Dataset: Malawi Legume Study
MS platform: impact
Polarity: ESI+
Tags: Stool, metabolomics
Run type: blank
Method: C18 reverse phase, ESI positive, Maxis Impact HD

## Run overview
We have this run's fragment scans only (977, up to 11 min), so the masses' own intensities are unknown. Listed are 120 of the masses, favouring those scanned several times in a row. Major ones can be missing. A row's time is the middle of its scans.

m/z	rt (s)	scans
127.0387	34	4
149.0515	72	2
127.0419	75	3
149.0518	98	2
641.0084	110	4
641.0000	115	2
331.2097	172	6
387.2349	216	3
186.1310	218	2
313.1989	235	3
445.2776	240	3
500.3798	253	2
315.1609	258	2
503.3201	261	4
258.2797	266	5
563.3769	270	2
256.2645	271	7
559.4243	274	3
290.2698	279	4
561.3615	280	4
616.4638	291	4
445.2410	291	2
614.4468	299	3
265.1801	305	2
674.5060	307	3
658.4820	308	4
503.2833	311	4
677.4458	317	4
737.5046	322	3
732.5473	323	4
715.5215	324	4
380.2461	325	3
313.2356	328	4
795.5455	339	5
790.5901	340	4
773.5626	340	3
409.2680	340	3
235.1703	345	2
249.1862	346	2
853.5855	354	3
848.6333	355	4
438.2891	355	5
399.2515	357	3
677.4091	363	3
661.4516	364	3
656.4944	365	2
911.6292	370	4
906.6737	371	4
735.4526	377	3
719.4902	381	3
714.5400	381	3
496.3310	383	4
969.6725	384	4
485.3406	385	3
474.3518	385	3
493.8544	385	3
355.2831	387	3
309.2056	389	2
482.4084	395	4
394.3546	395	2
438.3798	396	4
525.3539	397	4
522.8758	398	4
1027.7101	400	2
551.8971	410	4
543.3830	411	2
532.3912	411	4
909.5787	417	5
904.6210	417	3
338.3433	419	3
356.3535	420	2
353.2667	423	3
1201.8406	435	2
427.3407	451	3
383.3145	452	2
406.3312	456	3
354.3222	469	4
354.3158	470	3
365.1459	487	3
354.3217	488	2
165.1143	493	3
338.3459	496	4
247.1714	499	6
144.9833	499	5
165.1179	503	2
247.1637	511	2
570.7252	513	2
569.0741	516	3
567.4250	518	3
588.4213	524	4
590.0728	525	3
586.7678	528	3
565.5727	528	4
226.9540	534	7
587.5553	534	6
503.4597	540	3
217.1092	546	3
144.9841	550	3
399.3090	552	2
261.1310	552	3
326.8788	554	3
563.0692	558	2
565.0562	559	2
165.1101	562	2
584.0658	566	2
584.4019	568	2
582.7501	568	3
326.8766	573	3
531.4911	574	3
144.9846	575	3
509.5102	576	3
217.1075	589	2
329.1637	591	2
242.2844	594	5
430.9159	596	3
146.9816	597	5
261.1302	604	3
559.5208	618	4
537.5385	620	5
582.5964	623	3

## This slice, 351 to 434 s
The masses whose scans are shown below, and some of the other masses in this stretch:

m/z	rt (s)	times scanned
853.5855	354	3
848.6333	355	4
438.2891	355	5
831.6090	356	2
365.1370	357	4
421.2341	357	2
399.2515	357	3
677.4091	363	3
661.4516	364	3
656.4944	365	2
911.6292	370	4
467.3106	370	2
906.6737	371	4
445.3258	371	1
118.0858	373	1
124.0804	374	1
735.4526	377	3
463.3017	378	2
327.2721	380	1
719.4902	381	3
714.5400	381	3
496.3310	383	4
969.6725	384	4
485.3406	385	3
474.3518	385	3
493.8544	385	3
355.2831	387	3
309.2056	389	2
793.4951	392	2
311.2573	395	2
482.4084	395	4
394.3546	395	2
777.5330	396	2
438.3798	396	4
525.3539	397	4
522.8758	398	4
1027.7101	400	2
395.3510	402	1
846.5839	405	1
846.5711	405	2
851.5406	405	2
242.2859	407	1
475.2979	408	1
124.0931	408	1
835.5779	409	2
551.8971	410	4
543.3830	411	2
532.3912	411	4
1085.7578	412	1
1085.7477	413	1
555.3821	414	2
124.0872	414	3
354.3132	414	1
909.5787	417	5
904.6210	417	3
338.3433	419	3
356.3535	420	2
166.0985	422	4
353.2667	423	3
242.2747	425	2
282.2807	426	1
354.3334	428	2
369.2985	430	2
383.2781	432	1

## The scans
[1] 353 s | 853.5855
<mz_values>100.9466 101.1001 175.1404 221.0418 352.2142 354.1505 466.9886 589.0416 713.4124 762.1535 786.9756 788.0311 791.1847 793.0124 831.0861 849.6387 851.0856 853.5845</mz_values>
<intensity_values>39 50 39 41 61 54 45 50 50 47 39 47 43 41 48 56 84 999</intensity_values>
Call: Ion formula probably C42H86NaO15+. This ion alone may not settle the call.

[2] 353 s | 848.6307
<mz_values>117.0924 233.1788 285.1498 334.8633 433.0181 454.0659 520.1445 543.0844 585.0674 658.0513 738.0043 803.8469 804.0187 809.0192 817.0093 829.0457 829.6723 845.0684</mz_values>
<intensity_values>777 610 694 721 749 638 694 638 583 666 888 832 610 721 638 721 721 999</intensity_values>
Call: Ion formula probably C42H90NO15+. This ion alone may not settle the call. Some main peaks are unassigned, so the spectrum may be mixed.

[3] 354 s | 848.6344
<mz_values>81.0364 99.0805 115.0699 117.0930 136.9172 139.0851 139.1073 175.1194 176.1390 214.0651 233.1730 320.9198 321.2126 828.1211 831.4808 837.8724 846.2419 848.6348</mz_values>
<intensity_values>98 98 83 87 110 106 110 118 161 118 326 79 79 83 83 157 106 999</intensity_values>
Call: Ion formula probably C42H90NO15+. This ion alone may not settle the call.

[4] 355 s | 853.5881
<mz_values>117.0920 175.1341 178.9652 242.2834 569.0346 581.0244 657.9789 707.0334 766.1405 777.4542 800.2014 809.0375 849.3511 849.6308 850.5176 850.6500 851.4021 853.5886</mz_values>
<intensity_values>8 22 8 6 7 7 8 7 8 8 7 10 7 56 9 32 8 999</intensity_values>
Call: Composition C42H86NaO15+; not identified further. This ion alone may not settle the call.

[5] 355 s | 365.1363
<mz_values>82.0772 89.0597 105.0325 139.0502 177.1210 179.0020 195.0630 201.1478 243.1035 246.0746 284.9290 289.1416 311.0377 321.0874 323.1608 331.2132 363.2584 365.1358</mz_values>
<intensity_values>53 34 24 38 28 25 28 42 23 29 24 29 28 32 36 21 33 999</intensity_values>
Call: Composition C20H22NaO5+; not identified further. This ion alone may not settle the call.

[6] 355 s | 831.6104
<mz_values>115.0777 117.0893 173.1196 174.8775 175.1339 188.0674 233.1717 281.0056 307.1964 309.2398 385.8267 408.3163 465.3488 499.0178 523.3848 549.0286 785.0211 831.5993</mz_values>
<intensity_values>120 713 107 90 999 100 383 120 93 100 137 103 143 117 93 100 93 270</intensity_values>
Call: Composition C42H87O15+; not identified further. A better scan would help confirm this. Some main peaks are unassigned, so the spectrum may be mixed.

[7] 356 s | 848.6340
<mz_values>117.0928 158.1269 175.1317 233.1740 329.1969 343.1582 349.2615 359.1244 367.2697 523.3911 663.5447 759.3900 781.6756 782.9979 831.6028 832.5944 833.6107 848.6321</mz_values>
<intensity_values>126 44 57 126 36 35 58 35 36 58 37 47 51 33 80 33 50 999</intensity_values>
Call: Ion formula probably C42H90NO15+. This ion alone may not settle the call.

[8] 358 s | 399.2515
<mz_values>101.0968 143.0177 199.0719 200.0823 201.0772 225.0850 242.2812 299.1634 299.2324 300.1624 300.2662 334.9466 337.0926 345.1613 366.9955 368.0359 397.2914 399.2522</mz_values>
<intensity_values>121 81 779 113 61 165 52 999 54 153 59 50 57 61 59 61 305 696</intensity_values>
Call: Tentatively Tri(butoxyethyl)phosphate, CCCCOCCOP(=O)(OCCOCCCC)OCCOCCCC or a related isomer (C18H39O7P, [M+H]+). (p = 0.65). Likely class: Organic phosphoric acids and derivatives.
Candidates for C18H39O7P [M+H]+, with the chance of each:
- Tri(butoxyethyl)phosphate, CCCCOCCOP(=O)(OCCOCCCC)OCCOCCCC: 69%
- tris[1-(2-methylpropoxy)ethyl] phosphate, CC(C)COC(C)OP(=O)(OC(C)OCC(C)C)OC(C)OCC(C)C: 6%
- not listed: 25%
Peak assignments:
- 101.0968 = C6H13O+
- 199.0719 = C6H16O5P+
- 299.1634 = C12H28O6P+
- 399.2522 = precursor

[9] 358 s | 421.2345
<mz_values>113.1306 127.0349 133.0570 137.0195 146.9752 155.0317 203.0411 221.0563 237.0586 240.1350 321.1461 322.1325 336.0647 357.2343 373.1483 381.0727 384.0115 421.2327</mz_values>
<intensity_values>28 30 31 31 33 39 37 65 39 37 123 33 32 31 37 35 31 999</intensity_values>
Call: Appears at about the same time as scan 8, and together they fit one molecule, C18H39O7P, as [M+H]+ there and [M+Na]+ here. [M+Na]+ of C18H39O7P; best candidate, uncertain: Tri(butoxyethyl)phosphate, CCCCOCCOP(=O)(OCCOCCCC)OCCOCCCC.

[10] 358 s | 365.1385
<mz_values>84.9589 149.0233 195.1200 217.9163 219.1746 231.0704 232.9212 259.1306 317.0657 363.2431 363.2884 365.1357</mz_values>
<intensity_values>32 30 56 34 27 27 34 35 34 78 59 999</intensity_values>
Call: Ion formula probably C20H22NaO5+. This ion alone may not settle the call.

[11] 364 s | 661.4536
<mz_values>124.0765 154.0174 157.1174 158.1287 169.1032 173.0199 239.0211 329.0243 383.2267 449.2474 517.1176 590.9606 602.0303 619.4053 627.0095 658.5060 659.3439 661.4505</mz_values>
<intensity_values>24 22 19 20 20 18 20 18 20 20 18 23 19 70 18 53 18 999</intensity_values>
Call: Mass differences fit C3H6 to 619.4053. Small ions: 124.0765 C7H10NO+.

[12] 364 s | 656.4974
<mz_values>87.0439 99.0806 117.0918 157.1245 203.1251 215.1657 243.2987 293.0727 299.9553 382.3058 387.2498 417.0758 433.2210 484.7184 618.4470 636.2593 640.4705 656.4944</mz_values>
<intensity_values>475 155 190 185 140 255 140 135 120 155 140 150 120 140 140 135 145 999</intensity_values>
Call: Small ions: 117.0918 C6H13O2+, 87.0439 C4H7O2+.

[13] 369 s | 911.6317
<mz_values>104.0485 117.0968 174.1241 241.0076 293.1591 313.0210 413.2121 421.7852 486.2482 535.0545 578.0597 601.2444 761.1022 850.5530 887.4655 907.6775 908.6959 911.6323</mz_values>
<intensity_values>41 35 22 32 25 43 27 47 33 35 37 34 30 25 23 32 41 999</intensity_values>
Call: Ion formula probably C45H92NaO16+. This ion alone may not settle the call.

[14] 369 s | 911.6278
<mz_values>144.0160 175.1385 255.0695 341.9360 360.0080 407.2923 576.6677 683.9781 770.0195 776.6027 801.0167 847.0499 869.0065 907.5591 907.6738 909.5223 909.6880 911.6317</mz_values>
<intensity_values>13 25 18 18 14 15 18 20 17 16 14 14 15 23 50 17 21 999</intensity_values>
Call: Ion formula probably C45H92NaO16+. This ion alone may not settle the call.

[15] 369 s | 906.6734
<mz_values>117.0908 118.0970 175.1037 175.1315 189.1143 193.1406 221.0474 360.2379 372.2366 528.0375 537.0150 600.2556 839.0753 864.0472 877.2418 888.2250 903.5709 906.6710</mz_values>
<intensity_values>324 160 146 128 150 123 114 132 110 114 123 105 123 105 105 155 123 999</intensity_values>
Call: Ion formula probably C45H96NO16+. This ion alone may not settle the call.

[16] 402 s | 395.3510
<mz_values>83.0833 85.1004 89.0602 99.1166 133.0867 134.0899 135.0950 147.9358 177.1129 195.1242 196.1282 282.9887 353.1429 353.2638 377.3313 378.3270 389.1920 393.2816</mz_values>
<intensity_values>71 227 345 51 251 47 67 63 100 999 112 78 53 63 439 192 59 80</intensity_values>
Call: Small ions: 99.1166 C7H15+, 89.0602 C4H9O2+, 85.1004 C6H13+. Often a marker: 89.0602 (polyethylene glycol unit); isomers are possible.

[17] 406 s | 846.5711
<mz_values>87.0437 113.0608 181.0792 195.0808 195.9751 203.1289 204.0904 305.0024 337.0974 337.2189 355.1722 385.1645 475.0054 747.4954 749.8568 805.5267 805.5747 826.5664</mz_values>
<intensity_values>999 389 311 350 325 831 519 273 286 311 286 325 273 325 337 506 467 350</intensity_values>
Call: Mass differences fit HF to 826.5664. Small ions: 113.0608 C6H9O2+, 87.0437 C4H7O2+.

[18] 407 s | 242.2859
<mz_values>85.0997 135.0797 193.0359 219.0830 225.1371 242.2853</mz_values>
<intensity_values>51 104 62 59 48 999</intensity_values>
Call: Ion formula probably C16H36N+. A better scan would help confirm this.

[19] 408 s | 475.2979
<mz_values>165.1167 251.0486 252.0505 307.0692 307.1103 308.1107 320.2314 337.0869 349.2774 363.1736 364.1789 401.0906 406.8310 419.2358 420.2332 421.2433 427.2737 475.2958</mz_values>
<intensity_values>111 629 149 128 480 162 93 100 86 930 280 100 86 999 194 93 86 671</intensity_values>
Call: Likely formula C28H43O4P ([M+H]+, ion C28H44O4P+). (p = 0.85). Likely class: Organic phosphoric acids and derivatives.
Peak assignments:
- 307.1103 = C16H20O4P+
- 363.1736 = C20H28O4P+
- 419.2358 = C24H36O4P+ loss of C4H8
- 475.2958 = precursor

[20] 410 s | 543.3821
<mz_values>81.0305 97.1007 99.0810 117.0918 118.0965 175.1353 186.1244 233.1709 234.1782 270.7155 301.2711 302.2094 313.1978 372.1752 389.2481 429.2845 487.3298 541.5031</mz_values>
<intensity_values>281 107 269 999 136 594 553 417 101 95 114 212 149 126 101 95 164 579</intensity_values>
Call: Small ions: 117.0918 C6H13O2+, 97.1007 C7H13+.

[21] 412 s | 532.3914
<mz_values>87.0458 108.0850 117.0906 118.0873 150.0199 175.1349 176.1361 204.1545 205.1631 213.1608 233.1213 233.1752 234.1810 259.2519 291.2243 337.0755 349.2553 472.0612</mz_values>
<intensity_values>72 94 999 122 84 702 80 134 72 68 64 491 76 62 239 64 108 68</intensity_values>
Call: Small ions: 118.0873 C5H12NO2+.

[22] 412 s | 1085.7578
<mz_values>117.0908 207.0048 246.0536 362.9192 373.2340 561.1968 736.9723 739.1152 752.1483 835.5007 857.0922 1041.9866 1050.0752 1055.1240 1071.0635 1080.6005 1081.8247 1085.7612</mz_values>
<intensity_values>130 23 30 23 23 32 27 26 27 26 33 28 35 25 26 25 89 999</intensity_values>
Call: Composition C54H110NaO19+; not identified further. This ion alone may not settle the call.

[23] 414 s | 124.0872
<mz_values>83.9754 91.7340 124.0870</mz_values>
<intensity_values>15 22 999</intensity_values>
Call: Ion formula probably C6H10N3+. Possibly formed in the source.

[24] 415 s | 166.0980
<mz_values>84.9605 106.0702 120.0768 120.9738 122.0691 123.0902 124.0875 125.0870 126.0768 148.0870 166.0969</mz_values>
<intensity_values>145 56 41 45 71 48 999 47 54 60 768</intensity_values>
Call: Likely formula C8H11N3O ([M+H]+, ion C8H12N3O+). A better scan would help confirm this. (p = 0.72).
Peak assignments:
- 124.0875 = C6H10N3+ loss of C2H2O
- 148.0870 = C8H10N3+ loss of H2O
- 166.0969 = precursor

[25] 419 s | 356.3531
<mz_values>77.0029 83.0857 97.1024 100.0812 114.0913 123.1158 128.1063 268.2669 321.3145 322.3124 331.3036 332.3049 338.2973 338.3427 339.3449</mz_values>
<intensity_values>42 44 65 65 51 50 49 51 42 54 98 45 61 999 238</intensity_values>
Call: Likely formula C22H45NO2 ([M+H]+, ion C22H46NO2+). (p = 0.87).
Peak assignments:
- 83.0857 = C6H11+
- 97.1024 = C7H13+
- 114.0913 = C6H12NO+
- 123.1158 = C9H15+
- 128.1063 = C7H14NO+
- 321.3145 = C22H41O+ loss of H2O + NH3
- 322.3124 = C21H40NO+
- 338.3427 = C22H44NO+ loss of H2O

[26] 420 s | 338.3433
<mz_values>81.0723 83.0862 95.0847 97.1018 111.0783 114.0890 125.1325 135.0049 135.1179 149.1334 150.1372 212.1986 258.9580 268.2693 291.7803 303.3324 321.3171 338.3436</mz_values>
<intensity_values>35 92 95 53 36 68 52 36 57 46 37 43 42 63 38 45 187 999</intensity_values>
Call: Probably FA 22:1 amide, C22H43NO, as [M+H]+.

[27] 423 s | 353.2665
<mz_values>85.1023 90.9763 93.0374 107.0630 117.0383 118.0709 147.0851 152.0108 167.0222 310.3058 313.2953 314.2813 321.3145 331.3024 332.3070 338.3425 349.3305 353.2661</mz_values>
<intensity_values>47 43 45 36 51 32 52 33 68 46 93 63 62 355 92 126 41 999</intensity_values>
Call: Ion formula probably C21H37O4+. A better scan would help confirm this.

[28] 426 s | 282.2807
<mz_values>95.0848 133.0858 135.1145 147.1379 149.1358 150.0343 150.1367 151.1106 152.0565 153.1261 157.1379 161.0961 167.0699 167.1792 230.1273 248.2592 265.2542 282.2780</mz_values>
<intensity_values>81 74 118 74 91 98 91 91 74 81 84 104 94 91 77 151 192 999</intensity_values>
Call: Ion formula probably C18H36NO+.

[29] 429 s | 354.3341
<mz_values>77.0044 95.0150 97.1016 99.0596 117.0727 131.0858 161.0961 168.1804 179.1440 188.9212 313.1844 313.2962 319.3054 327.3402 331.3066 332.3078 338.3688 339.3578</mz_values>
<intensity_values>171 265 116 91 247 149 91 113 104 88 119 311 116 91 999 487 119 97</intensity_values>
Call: Ion formula probably C22H44NO2+. A better scan would help confirm this. Some main peaks are unassigned, so the spectrum may be mixed.

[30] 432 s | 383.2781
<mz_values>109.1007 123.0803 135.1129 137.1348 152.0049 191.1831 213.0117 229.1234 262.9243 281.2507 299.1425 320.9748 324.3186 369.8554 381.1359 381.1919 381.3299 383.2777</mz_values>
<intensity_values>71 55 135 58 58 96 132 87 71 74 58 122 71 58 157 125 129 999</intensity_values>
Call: Ion formula probably C22H39O5+. A better scan would help confirm this.

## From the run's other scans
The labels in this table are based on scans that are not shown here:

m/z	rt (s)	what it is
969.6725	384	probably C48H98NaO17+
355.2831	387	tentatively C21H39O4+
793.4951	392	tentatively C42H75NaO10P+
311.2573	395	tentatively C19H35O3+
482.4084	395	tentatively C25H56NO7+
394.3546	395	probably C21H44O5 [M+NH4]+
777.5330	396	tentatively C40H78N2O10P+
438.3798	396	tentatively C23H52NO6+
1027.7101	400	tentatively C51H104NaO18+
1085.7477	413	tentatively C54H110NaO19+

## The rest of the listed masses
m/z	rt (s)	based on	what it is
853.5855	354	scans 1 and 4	tentatively C42H86NaO15+
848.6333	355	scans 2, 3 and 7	tentatively C42H90NO15+ (the spectrum may be mixed)
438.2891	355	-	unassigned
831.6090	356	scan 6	probably C42H87O15+ (the spectrum may be mixed)
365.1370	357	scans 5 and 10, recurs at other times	probably C20H22NaO5+ (perhaps background, or a peak's tail)
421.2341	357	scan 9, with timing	probably [M+Na]+ of the molecule that gives 399.2515 (tentatively Tri(butoxyethyl)phosphate or an isomer), usually a lab contaminant
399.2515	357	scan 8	tentatively Tri(butoxyethyl)phosphate or an isomer, C18H39O7P [M+H]+, usually a lab contaminant
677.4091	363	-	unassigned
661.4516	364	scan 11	unassigned
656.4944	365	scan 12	unassigned
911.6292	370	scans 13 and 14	tentatively C45H92NaO16+
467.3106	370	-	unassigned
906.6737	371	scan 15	tentatively C45H96NO16+
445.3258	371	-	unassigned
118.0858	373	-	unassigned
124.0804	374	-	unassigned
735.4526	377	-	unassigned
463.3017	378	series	likely a PEG-type polymer or detergent, one of a series with steps of C2H4O
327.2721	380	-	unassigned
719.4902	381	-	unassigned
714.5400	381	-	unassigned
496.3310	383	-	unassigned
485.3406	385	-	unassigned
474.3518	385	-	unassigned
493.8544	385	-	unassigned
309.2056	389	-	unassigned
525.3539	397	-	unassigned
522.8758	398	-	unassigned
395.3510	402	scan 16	unassigned
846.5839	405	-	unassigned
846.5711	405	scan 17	unassigned
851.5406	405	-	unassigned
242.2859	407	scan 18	tentatively C16H36N+
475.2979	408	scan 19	probably C28H43O4P [M+H]+
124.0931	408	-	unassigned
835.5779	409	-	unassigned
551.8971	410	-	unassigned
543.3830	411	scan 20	unassigned
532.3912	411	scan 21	unassigned
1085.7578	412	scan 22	probably C54H110NaO19+
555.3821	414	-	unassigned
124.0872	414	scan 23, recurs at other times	tentatively C6H10N3+ (perhaps background, or a peak's tail)
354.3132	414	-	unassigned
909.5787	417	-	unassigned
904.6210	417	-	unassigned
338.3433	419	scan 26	likely FA 22:1 amide, C22H43NO [M+H]+, usually a lab contaminant
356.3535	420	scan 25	probably C22H45NO2 [M+H]+
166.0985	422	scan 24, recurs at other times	probably C8H11N3O [M+H]+ (perhaps background, or a peak's tail)
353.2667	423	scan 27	tentatively C21H37O4+
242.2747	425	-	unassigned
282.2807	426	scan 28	tentatively C18H36NO+
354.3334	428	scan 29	tentatively C22H44NO2+ (the spectrum may be mixed)
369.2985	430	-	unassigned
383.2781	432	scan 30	tentatively C22H39O5+

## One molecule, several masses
- At 357 s, 2 masses probably come from one molecule, tentatively Tri(butoxyethyl)phosphate or an isomer (C18H39O7P), usually a lab contaminant: 399.2515 [M+H]+ and 421.2341 [M+Na]+.